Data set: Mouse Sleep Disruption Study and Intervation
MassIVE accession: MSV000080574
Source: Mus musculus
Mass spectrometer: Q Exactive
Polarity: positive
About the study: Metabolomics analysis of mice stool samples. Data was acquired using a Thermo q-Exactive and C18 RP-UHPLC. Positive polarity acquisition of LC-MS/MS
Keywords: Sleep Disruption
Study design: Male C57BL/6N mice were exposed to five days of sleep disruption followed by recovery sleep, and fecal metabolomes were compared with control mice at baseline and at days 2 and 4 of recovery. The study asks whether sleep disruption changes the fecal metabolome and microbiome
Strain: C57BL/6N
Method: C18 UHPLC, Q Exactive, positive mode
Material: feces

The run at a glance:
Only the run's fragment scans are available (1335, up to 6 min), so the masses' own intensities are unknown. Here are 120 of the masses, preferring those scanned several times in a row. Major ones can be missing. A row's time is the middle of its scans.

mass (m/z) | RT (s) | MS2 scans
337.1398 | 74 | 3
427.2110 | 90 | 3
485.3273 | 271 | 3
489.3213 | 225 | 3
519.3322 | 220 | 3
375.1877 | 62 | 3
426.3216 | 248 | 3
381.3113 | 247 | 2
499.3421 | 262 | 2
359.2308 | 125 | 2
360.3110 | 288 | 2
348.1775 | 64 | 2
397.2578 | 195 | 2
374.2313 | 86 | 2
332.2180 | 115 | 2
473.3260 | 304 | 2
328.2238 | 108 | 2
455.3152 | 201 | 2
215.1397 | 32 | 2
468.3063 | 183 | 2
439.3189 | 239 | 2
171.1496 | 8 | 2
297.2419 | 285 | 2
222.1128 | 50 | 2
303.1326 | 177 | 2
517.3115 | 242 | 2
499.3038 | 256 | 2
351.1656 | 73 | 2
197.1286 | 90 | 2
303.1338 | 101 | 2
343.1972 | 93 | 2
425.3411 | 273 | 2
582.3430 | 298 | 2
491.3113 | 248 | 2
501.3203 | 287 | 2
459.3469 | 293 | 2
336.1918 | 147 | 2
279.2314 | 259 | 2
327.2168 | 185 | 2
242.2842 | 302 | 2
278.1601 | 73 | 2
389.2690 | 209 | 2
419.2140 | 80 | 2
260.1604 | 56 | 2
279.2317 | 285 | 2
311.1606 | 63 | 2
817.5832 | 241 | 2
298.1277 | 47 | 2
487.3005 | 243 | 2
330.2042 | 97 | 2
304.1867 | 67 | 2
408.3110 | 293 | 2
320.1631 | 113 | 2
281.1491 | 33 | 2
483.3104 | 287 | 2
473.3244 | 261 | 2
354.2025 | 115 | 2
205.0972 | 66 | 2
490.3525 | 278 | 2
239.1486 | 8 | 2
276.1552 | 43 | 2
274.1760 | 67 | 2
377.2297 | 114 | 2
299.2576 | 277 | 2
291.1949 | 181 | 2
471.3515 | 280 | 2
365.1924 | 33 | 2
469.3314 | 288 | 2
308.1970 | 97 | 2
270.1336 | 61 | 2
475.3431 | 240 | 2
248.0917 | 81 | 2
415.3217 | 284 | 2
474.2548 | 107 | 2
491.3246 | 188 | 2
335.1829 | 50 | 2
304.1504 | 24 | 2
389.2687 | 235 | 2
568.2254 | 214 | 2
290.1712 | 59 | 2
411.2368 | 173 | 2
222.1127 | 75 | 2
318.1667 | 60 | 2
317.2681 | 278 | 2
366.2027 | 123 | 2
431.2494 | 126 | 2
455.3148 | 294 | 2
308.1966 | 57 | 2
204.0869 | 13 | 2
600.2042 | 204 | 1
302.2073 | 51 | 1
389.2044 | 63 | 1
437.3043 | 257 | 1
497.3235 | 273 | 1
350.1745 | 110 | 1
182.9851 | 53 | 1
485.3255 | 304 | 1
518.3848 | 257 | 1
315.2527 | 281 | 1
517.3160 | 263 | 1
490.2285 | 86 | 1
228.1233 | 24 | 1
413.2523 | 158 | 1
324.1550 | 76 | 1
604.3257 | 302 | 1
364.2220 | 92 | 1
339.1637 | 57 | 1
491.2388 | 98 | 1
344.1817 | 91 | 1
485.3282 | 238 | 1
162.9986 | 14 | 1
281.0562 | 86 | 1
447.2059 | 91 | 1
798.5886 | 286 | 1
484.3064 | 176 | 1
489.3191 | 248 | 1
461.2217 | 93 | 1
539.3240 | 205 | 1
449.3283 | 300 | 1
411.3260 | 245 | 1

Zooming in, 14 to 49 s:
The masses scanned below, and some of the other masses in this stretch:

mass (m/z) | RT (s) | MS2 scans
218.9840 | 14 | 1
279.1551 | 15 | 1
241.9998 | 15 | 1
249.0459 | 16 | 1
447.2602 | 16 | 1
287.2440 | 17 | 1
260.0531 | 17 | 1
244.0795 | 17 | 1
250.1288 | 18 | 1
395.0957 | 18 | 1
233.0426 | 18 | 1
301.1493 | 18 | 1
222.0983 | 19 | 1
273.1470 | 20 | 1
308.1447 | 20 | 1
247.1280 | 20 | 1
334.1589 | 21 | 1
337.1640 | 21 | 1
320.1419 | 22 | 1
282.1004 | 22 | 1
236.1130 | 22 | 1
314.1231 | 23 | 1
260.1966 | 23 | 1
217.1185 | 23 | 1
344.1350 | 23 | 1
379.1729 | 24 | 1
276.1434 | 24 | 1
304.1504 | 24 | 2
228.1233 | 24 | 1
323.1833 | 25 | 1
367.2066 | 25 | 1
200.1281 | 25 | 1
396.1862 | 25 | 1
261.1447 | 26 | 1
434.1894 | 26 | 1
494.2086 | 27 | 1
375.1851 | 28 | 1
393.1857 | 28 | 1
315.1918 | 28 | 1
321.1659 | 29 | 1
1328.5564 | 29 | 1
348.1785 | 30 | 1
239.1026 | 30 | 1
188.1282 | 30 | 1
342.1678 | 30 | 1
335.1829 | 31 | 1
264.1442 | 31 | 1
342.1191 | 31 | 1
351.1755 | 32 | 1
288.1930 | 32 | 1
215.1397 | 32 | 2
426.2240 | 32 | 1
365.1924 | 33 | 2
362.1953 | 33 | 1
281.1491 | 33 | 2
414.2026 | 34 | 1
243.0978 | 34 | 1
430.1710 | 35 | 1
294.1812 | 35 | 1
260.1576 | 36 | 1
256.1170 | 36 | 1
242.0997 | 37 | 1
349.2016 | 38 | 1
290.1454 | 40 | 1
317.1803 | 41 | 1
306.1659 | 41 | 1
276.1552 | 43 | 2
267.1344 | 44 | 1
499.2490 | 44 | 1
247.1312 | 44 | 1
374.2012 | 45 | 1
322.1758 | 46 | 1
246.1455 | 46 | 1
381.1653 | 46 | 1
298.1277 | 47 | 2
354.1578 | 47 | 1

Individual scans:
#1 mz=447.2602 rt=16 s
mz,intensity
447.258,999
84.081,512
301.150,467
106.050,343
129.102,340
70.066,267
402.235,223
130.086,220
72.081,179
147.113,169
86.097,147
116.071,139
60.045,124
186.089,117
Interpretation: Tentative composition C23H35N4O5+. The call may need more than this one scan.
Peaks: 60.045 C2H6NO+; 70.066 C4H8N+; 72.081 C4H10N+; 84.081 C5H10N+; 86.097 C5H12N+; 106.050 C3H8NO3+; 116.071 C5H10NO2+; 147.113 C6H15N2O2+; 186.089 C7H12N3O3+; 301.150 C12H21N4O5+; 447.258 C23H35N4O5+ precursor

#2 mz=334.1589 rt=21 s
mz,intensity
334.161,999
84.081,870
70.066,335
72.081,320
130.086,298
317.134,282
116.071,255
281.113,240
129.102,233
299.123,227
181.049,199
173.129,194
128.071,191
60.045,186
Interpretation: Tentative composition C13H24N3O7+. A better scan would help confirm this.
Peaks: 60.045 C2H6NO+; 70.066 C4H8N+; 72.081 C4H10N+; 84.081 C5H10N+; 116.071 C5H10NO2+; 128.071 C6H10NO2+; 173.129 C8H17N2O2+; 181.049 C9H9O4+; 281.113 C13H17N2O5+ (loss of 2 H2O + NH3); 299.123 C13H19N2O6+ (loss of H2O + NH3); 317.134 C13H21N2O7+ (loss of NH3); 334.161 C13H24N3O7+ precursor

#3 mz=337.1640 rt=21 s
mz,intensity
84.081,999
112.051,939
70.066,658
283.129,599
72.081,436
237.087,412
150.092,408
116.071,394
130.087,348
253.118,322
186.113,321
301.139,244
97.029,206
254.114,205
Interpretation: Fragments with one fitting formula: 116.071 C5H10NO2+, 84.081 C5H10N+, 72.081 C4H10N+, 70.066 C4H8N+. Often a marker: 84.081 (lysine or pipecolate immonium), 70.066 (proline immonium); isomers are possible.

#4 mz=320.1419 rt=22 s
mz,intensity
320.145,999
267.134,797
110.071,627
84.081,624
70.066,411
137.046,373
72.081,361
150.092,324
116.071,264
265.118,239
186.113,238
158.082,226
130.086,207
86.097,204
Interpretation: Fragments with one fitting formula: 116.071 C5H10NO2+, 86.097 C5H12N+, 84.081 C5H10N+, 72.081 C4H10N+, 70.066 C4H8N+. Often a marker: 86.097 (leucine or isoleucine immonium), 84.081 (lysine or pipecolate immonium), 70.066 (proline immonium); isomers are possible.

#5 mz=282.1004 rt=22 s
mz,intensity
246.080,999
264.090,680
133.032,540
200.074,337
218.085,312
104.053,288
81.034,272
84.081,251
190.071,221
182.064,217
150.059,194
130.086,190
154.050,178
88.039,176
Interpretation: Likely formula C10H19NO6S ([M+H]+, ion C10H20NO6S+).
Peaks: 81.034 C5H5O+; 84.081 C5H10N+; 88.039 C3H6NO2+; 104.053 C4H10NS+; 133.032 C5H9O2S+; 150.059 C5H12NO2S+; 154.050 C7H8NO3+; 182.064 C9H12NOS+; 190.071 C7H12NO5+ (loss of C3H8OS); 200.074 C9H14NO2S+; 218.085 C9H16NO3S+ (loss of CH2O2 + H2O); 246.080 C10H16NO4S+ (loss of 2 H2O); 264.090 C10H18NO5S+ (loss of H2O)
Possible structures for C10H19NO6S [M+H]+ (probability): 12% CSCCC(NCC(=O)C(O)C(O)CO)C(=O)O; 88% none of these

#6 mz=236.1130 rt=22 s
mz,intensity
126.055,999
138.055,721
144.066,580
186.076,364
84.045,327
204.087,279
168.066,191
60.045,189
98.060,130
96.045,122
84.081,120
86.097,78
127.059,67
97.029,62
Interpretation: [M+H]+ of C9H17NO6; probably Methyl 2-acetamido-2-deoxy-glucopyranoside, COC1OC(CO)C(O)C(O)C1NC(C)=O or a near isomer.
Peaks: 60.045 C2H6NO+; 84.045 C4H6NO+; 84.081 C5H10N+; 86.097 C5H12N+; 96.045 C5H6NO+; 97.029 C5H5O2+; 98.060 C5H8NO+; 126.055 C6H8NO2+; 138.055 C7H8NO2+; 144.066 C6H10NO3+ (loss of C3H8O3); 168.066 C8H10NO3+; 186.076 C8H12NO4+; 204.087 C8H14NO5+ (loss of CH4O)
Possible structures for C9H17NO6 [M+H]+ (probability): 29% Methyl 2-acetamido-2-deoxy-glucopyranoside, COC1OC(CO)C(O)C(O)C1NC(C)=O; 4% COC1OC(CO)C(O)C(NC(C)=O)C1O; 3% COC1OC(C(O)CO)C(O)C1NC(C)=O; 64% none of these

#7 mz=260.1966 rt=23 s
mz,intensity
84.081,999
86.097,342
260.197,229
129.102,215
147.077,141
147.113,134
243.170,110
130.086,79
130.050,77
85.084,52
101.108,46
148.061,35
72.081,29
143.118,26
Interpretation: [M+H]+ of C12H25N3O3; a weak lead is H-Lys-Leu-OH, CC(C)CC(NC(=O)C(N)CCCCN)C(=O)O or something close to it.
Peaks: 84.081 C5H10N+; 86.097 C5H12N+; 101.108 C5H13N2+; 130.050 C5H8NO3+; 147.077 C5H11N2O3+; 147.113 C6H15N2O2+; 243.170 C12H23N2O3+ (loss of NH3); 260.197 C12H26N3O3+ precursor

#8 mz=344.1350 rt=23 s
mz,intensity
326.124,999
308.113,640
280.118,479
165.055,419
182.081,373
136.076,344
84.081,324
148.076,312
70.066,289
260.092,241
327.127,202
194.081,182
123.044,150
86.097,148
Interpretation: Likely formula C15H21NO8 ([M+H]+, ion C15H22NO8+). Likely class: Carboxylic acids and derivatives.
Peaks: 70.066 C4H8N+; 84.081 C5H10N+; 86.097 C5H12N+; 123.044 C7H7O2+; 136.076 C8H10NO+; 148.076 C9H10NO+; 165.055 C9H9O3+; 182.081 C9H12NO3+; 194.081 C10H12NO3+; 260.092 C14H14NO4+; 280.118 C14H18NO5+ (loss of CH2O2 + H2O); 308.113 C15H18NO6+ (loss of 2 H2O); 326.124 C15H20NO7+ (loss of H2O)
Possible structures for C15H21NO8 [M+H]+ (probability): 18% N-(1-deoxy-fructopyranos-1-yl)-tyrosine betaine, O=C(O)C(Cc1ccc(O)cc1)NCC1(O)OCC(O)C(O)C1O; 17% N-Fructosyl tyrosine, O=C(O)C(Cc1ccc(O)cc1)NCC1(O)OC(CO)C(O)C1O; 3% O=C(O)C(Cc1ccc(O)cc1)NCC(=O)C(O)C(O)C(O)CO; 62% none of these

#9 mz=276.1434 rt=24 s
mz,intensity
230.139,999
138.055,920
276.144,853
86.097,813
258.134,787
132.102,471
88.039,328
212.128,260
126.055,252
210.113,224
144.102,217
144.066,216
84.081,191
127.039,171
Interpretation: Tentative composition C12H22NO6+. A better scan would help confirm this.
Peaks: 84.081 C5H10N+; 86.097 C5H12N+; 88.039 C3H6NO2+; 126.055 C6H8NO2+; 127.039 C6H7O3+; 132.102 C6H14NO2+; 138.055 C7H8NO2+; 144.066 C6H10NO3+; 144.102 C7H14NO2+; 210.113 C11H16NO3+; 212.128 C11H18NO3+ (loss of CH2O2 + H2O); 230.139 C11H20NO4+ (loss of CH2O2); 258.134 C12H20NO5+ (loss of H2O); 276.144 C12H22NO6+ precursor

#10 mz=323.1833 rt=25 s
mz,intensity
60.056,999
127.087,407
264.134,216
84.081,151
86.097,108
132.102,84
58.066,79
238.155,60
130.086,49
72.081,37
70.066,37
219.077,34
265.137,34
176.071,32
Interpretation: Tentative composition C14H23N6O3+.
Peaks: 58.066 C3H8N+; 84.081 C5H10N+; 86.097 C5H12N+; 127.087 C6H11N2O+; 132.102 C6H14NO2+; 238.155 C12H20N3O2+ (loss of C2H3N3O); 264.134 C13H18N3O3+ (loss of CH5N3)

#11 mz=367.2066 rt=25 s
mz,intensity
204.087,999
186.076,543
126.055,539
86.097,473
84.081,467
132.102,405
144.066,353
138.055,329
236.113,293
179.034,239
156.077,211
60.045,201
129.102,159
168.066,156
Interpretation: Fragments with one fitting formula: 144.066 C6H10NO3+, 86.097 C5H12N+, 84.081 C5H10N+, 60.045 C2H6NO+. Often a marker: 86.097 (leucine or isoleucine immonium), 84.081 (lysine or pipecolate immonium); isomers are possible. Ranked ion formulas (unconfirmed): C15H31N2O8+, score 0.10.

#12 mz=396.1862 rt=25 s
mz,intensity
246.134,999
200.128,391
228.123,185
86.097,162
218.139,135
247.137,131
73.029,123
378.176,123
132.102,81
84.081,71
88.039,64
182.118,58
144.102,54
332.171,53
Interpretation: Likely formula C16H29NO10 ([M+H]+, ion C16H30NO10+).
Peaks: 73.029 C3H5O2+; 84.081 C5H10N+; 86.097 C5H12N+; 88.039 C3H6NO2+; 132.102 C6H14NO2+; 144.102 C7H14NO2+; 182.118 C10H16NO2+; 200.128 C10H18NO3+; 218.139 C10H20NO4+; 228.123 C11H18NO4+; 246.134 C11H20NO5+; 332.171 C15H26NO7+ (loss of CH2O2 + H2O); 378.176 C16H28NO9+ (loss of H2O)

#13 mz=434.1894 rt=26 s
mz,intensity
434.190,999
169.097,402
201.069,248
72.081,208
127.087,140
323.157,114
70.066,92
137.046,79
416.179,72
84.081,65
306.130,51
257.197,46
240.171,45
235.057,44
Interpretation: Likely formula C17H31N5O4S2 ([M+H]+, ion C17H32N5O4S2+).
Peaks: 70.066 C4H8N+; 72.081 C4H10N+; 84.081 C5H10N+; 127.087 C6H11N2O+; 169.097 C8H13N2O2+; 240.171 C12H22N3O2+; 257.197 C12H25N4O2+; 306.130 C12H24N3O2S2+; 323.157 C12H27N4O2S2+; 416.179 C17H30N5O3S2+ (loss of H2O); 434.190 C17H32N5O4S2+ precursor

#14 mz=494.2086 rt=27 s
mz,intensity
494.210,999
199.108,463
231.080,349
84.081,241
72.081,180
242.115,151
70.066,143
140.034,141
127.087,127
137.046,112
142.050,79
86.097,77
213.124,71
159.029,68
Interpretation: Fragments with one fitting formula: 142.050 C6H8NO3+, 140.034 C6H6NO3+, 86.097 C5H12N+, 84.081 C5H10N+, 72.081 C4H10N+, 70.066 C4H8N+. Often a marker: 86.097 (leucine or isoleucine immonium), 84.081 (lysine or pipecolate immonium), 70.066 (proline immonium); isomers are possible.

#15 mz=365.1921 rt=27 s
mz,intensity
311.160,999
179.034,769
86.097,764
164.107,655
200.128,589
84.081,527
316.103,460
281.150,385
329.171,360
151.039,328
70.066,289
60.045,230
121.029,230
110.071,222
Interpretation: Likely formula C15H28N2O8 ([M+H]+, ion C15H29N2O8+).
Peaks: 60.045 C2H6NO+; 70.066 C4H8N+; 84.081 C5H10N+; 86.097 C5H12N+; 121.029 C7H5O2+; 151.039 C8H7O3+; 164.107 C10H14NO+; 179.034 C9H7O4+; 200.128 C10H18NO3+; 281.150 C14H21N2O4+; 311.160 C15H23N2O5+ (loss of 3 H2O); 329.171 C15H25N2O6+ (loss of 2 H2O)

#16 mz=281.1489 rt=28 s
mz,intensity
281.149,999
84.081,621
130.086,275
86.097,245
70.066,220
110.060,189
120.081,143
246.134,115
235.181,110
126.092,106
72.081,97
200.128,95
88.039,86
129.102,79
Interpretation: Likely formula C14H20N2O4 ([M+H]+, ion C14H21N2O4+). A better scan would help confirm this.
Peaks: 70.066 C4H8N+; 72.081 C4H10N+; 84.081 C5H10N+; 86.097 C5H12N+; 88.039 C3H6NO2+; 110.060 C6H8NO+; 126.092 C7H12NO+; 200.128 C10H18NO3+ (loss of C4H3NO); 281.149 C14H21N2O4+ precursor
Possible structures for C14H20N2O4 [M+H]+ (probability): 18% Val-Tyr, CC(C)C(N)C(=O)NC(Cc1ccc(O)cc1)C(=O)O; 82% none of these

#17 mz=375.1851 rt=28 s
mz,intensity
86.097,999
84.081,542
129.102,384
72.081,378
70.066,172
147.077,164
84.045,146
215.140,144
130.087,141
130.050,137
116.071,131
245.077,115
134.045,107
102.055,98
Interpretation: [M+H]+ of C15H26N4O7; a weak lead is Ile-Glu-Asn, CCC(C)C(N)C(=O)NC(CCC(=O)O)C(=O)NC(CC(N)=O)C(=O)O or something close to it.
Peaks: 70.066 C4H8N+; 72.081 C4H10N+; 84.045 C4H6NO+; 84.081 C5H10N+; 86.097 C5H12N+; 102.055 C4H8NO2+; 116.071 C5H10NO2+; 130.050 C5H8NO3+; 134.045 C4H8NO4+; 147.077 C5H11N2O3+; 215.140 C10H19N2O3+; 245.077 C9H13N2O6+

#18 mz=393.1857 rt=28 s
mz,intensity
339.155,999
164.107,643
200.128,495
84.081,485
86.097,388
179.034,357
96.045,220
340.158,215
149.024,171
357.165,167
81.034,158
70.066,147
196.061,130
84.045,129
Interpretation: Likely formula C16H28N2O9 ([M+H]+, ion C16H29N2O9+).
Peaks: 70.066 C4H8N+; 81.034 C5H5O+; 84.045 C4H6NO+; 84.081 C5H10N+; 86.097 C5H12N+; 96.045 C5H6NO+; 149.024 C8H5O3+; 164.107 C10H14NO+; 179.034 C9H7O4+; 196.061 C9H10NO4+; 200.128 C10H18NO3+; 339.155 C16H23N2O6+ (loss of 3 H2O); 357.165 C16H25N2O7+ (loss of 2 H2O)

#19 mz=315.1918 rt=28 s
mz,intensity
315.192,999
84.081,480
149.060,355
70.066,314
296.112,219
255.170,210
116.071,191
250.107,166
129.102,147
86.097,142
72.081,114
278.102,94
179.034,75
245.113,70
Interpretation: Losses from the precursor: C2H4O2 to 255.170. Fragments with one fitting formula: 116.071 C5H10NO2+, 86.097 C5H12N+, 84.081 C5H10N+, 72.081 C4H10N+, 70.066 C4H8N+. Often a marker: 86.097 (leucine or isoleucine immonium), 84.081 (lysine or pipecolate immonium), 70.066 (proline immonium); isomers are possible. Ranked ion formulas (unconfirmed): C15H27N2O5+, score 0.16.

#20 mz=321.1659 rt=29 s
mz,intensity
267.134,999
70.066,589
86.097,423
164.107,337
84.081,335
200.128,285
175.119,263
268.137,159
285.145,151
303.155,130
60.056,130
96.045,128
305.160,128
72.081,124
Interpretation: Likely formula C13H24N2O7 ([M+H]+, ion C13H25N2O7+). A better scan would help confirm this.
Peaks: 70.066 C4H8N+; 72.081 C4H10N+; 84.081 C5H10N+; 86.097 C5H12N+; 96.045 C5H6NO+; 164.107 C10H14NO+; 200.128 C10H18NO3+; 267.134 C13H19N2O4+ (loss of 3 H2O); 285.145 C13H21N2O5+ (loss of 2 H2O); 303.155 C13H23N2O6+ (loss of H2O)

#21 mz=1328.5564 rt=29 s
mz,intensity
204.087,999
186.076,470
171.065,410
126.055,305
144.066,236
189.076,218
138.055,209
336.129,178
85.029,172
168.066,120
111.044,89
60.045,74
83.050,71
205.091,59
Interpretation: Fragments with one fitting formula: 144.066 C6H10NO3+, 85.029 C4H5O2+, 60.045 C2H6NO+.

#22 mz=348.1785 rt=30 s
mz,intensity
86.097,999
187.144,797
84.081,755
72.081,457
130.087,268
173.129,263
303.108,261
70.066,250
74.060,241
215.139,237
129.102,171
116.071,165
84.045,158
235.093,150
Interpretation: Likely formula C14H25N3O7 ([M+H]+, ion C14H26N3O7+). A better scan would help confirm this.
Peaks: 70.066 C4H8N+; 72.081 C4H10N+; 74.060 C3H8NO+; 84.045 C4H6NO+; 84.081 C5H10N+; 86.097 C5H12N+; 116.071 C5H10NO2+; 173.129 C8H17N2O2+; 187.144 C9H19N2O2+; 215.139 C10H19N2O3+; 235.093 C8H15N2O6+
Possible structures for C14H25N3O7 [M+H]+ (probability): 12% Leu-Ser-Glu, CC(C)CC(N)C(=O)NC(CO)C(=O)NC(CCC(=O)O)C(=O)O; 88% none of these

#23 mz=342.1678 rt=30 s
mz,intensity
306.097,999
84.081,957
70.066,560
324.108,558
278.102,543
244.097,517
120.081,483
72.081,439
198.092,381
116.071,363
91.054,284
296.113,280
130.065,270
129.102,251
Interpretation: Fragments with one fitting formula: 130.065 C9H8N+, 116.071 C5H10NO2+, 91.054 C7H7+, 84.081 C5H10N+, 72.081 C4H10N+, 70.066 C4H8N+. Often a marker: 130.065 (indole methylene), 91.054 (benzyl or tropylium), 84.081 (lysine or pipecolate immonium); isomers are possible.

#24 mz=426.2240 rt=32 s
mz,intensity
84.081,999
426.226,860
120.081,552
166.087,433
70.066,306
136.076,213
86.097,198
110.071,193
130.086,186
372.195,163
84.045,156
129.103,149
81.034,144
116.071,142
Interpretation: Losses from the precursor: 3 H2O to 372.195. Ranked ion formulas (unconfirmed): C20H32N3O7+, score 0.68. If right, neutral C20H31N3O7, [M+H]+. If C20H32N3O7+: assigned ions: 372.195 C20H26N3O4+, 166.087 C9H12NO2+, 136.076 C8H10NO+, 116.071 C5H10NO2+, 110.071 C5H8N3+, 86.097 C5H12N+, 84.081 C5H10N+, 84.045 C4H6NO+, 81.034 C5H5O+, 70.066 C4H8N+.

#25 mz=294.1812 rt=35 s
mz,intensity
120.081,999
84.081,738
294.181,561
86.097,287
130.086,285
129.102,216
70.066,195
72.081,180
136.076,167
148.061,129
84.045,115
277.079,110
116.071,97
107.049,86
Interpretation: Tentative composition C15H24N3O3+.
Peaks: 70.066 C4H8N+; 72.081 C4H10N+; 84.045 C4H6NO+; 84.081 C5H10N+; 86.097 C5H12N+; 107.049 C7H7O+; 116.071 C5H10NO2+; 136.076 C8H10NO+; 294.181 C15H24N3O3+ precursor
Possible structures for C15H23N3O3 [M+H]+ (probability): 41% phenylalanyllysine, NCCCCC(NC(=O)C(N)Cc1ccccc1)C(=O)O; 59% none of these

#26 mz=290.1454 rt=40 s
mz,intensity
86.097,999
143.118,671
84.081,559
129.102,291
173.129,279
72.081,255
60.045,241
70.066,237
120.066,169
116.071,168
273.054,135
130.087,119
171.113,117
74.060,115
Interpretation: Fragments with one fitting formula: 86.097 C5H12N+, 84.081 C5H10N+, 74.060 C3H8NO+, 72.081 C4H10N+, 70.066 C4H8N+, 60.045 C2H6NO+. Often a marker: 86.097 (leucine or isoleucine immonium), 84.081 (lysine or pipecolate immonium), 70.066 (proline immonium); isomers are possible.

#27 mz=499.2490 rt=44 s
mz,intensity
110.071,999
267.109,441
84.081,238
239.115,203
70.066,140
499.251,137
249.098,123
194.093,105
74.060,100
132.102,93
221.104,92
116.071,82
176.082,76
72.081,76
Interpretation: Likely formula C21H34N6O8 ([M+H]+, ion C21H35N6O8+). A better scan would help confirm this.
Peaks: 70.066 C4H8N+; 72.081 C4H10N+; 74.060 C3H8NO+; 84.081 C5H10N+; 110.071 C5H8N3+; 116.071 C5H10NO2+; 132.102 C6H14NO2+; 176.082 C9H10N3O+; 194.093 C9H12N3O2+; 239.115 C10H15N4O3+; 499.251 C21H35N6O8+ precursor
Possible structures for C21H34N6O8 [M+H]+ (probability): 6% CC(C)CC(NC(=O)C(NC(=O)C(CCC(=O)O)NC(=O)C(N)Cc1cnc[nH]1)C(C)O)C(=O)O (in silico); 6% CCC(C)C(NC(=O)C(NC(=O)C(CCC(=O)O)NC(=O)C(N)Cc1cnc[nH]1)C(C)O)C(=O)O (in silico); 88% none of these

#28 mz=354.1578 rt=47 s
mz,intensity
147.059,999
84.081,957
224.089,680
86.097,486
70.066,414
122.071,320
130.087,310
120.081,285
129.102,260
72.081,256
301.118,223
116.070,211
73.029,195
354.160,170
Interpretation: Fragments with one fitting formula: 116.070 C5H10NO2+, 86.097 C5H12N+, 84.081 C5H10N+, 73.029 C3H5O2+, 72.081 C4H10N+, 70.066 C4H8N+. Often a marker: 86.097 (leucine or isoleucine immonium), 84.081 (lysine or pipecolate immonium), 70.066 (proline immonium); isomers are possible.

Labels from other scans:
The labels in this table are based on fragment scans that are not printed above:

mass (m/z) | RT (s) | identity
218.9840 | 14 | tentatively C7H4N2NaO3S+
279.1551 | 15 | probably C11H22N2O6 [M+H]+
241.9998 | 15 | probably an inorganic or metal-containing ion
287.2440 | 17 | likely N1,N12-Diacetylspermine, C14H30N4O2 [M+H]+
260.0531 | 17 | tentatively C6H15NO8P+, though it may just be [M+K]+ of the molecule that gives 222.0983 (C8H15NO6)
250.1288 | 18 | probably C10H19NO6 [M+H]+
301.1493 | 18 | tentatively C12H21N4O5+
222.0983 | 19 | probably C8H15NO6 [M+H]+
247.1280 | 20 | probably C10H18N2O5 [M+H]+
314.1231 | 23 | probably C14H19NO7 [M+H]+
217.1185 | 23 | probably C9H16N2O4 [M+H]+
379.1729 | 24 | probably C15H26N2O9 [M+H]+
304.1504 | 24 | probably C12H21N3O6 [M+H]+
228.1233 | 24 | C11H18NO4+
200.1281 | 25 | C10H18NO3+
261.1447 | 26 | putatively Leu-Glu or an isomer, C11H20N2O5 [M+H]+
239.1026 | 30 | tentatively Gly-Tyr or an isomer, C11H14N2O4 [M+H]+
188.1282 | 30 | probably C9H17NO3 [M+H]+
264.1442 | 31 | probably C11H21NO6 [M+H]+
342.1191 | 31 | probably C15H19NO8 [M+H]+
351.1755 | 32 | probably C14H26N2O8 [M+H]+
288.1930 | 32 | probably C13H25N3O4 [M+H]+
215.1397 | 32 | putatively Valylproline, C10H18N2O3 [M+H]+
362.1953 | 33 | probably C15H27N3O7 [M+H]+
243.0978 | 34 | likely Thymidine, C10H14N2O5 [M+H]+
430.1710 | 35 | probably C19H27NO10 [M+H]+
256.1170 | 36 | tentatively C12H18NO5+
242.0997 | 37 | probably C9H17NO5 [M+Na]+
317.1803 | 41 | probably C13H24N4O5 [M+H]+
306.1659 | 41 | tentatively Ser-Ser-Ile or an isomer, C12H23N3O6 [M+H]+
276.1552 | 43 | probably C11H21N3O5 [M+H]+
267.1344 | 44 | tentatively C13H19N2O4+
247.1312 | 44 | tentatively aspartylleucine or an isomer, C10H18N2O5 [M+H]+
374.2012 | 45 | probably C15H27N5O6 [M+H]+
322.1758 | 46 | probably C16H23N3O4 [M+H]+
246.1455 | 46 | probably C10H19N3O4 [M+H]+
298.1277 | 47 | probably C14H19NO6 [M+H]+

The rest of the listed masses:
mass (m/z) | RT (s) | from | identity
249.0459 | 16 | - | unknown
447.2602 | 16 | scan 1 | tentatively C23H35N4O5+
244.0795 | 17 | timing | probably [M+Na]+ of the molecule that gives 222.0983 (C8H15NO6)
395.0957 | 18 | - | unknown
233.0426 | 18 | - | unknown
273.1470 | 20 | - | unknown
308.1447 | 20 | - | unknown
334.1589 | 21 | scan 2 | tentatively C13H24N3O7+
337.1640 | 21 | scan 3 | unknown
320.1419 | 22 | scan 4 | unknown
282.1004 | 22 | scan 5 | probably C10H19NO6S [M+H]+
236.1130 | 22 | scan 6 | likely Methyl 2-acetamido-2-deoxy-glucopyranoside or an isomer, C9H17NO6 [M+H]+
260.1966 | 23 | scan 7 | tentatively H-Lys-Leu-OH or an isomer, C12H25N3O3 [M+H]+
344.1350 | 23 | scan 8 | probably C15H21NO8 [M+H]+
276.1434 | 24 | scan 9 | tentatively C12H22NO6+
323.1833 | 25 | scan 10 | tentatively C14H23N6O3+
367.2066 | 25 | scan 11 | unknown
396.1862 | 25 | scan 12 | probably C16H29NO10 [M+H]+
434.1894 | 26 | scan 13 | probably C17H31N5O4S2 [M+H]+
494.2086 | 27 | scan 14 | unknown
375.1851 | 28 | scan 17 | tentatively Ile-Glu-Asn or an isomer, C15H26N4O7 [M+H]+
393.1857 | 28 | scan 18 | probably C16H28N2O9 [M+H]+
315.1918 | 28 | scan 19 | unknown
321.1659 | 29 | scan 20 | probably C13H24N2O7 [M+H]+
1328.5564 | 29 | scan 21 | unknown
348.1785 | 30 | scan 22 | probably C14H25N3O7 [M+H]+
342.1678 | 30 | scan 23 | unknown
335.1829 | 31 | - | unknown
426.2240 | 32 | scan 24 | unknown
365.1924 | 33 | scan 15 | probably C15H28N2O8 [M+H]+
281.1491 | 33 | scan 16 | probably C14H20N2O4 [M+H]+
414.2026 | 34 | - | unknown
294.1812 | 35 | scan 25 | tentatively C15H24N3O3+
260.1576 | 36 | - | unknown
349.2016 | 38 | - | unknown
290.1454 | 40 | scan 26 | unknown
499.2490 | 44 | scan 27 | probably C21H34N6O8 [M+H]+
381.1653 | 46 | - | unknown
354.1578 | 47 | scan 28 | unknown

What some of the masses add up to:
- At 19 s, 2 masses probably come from one molecule, C8H15NO6: 222.0983 [M+H]+ and 244.0795 [M+Na]+.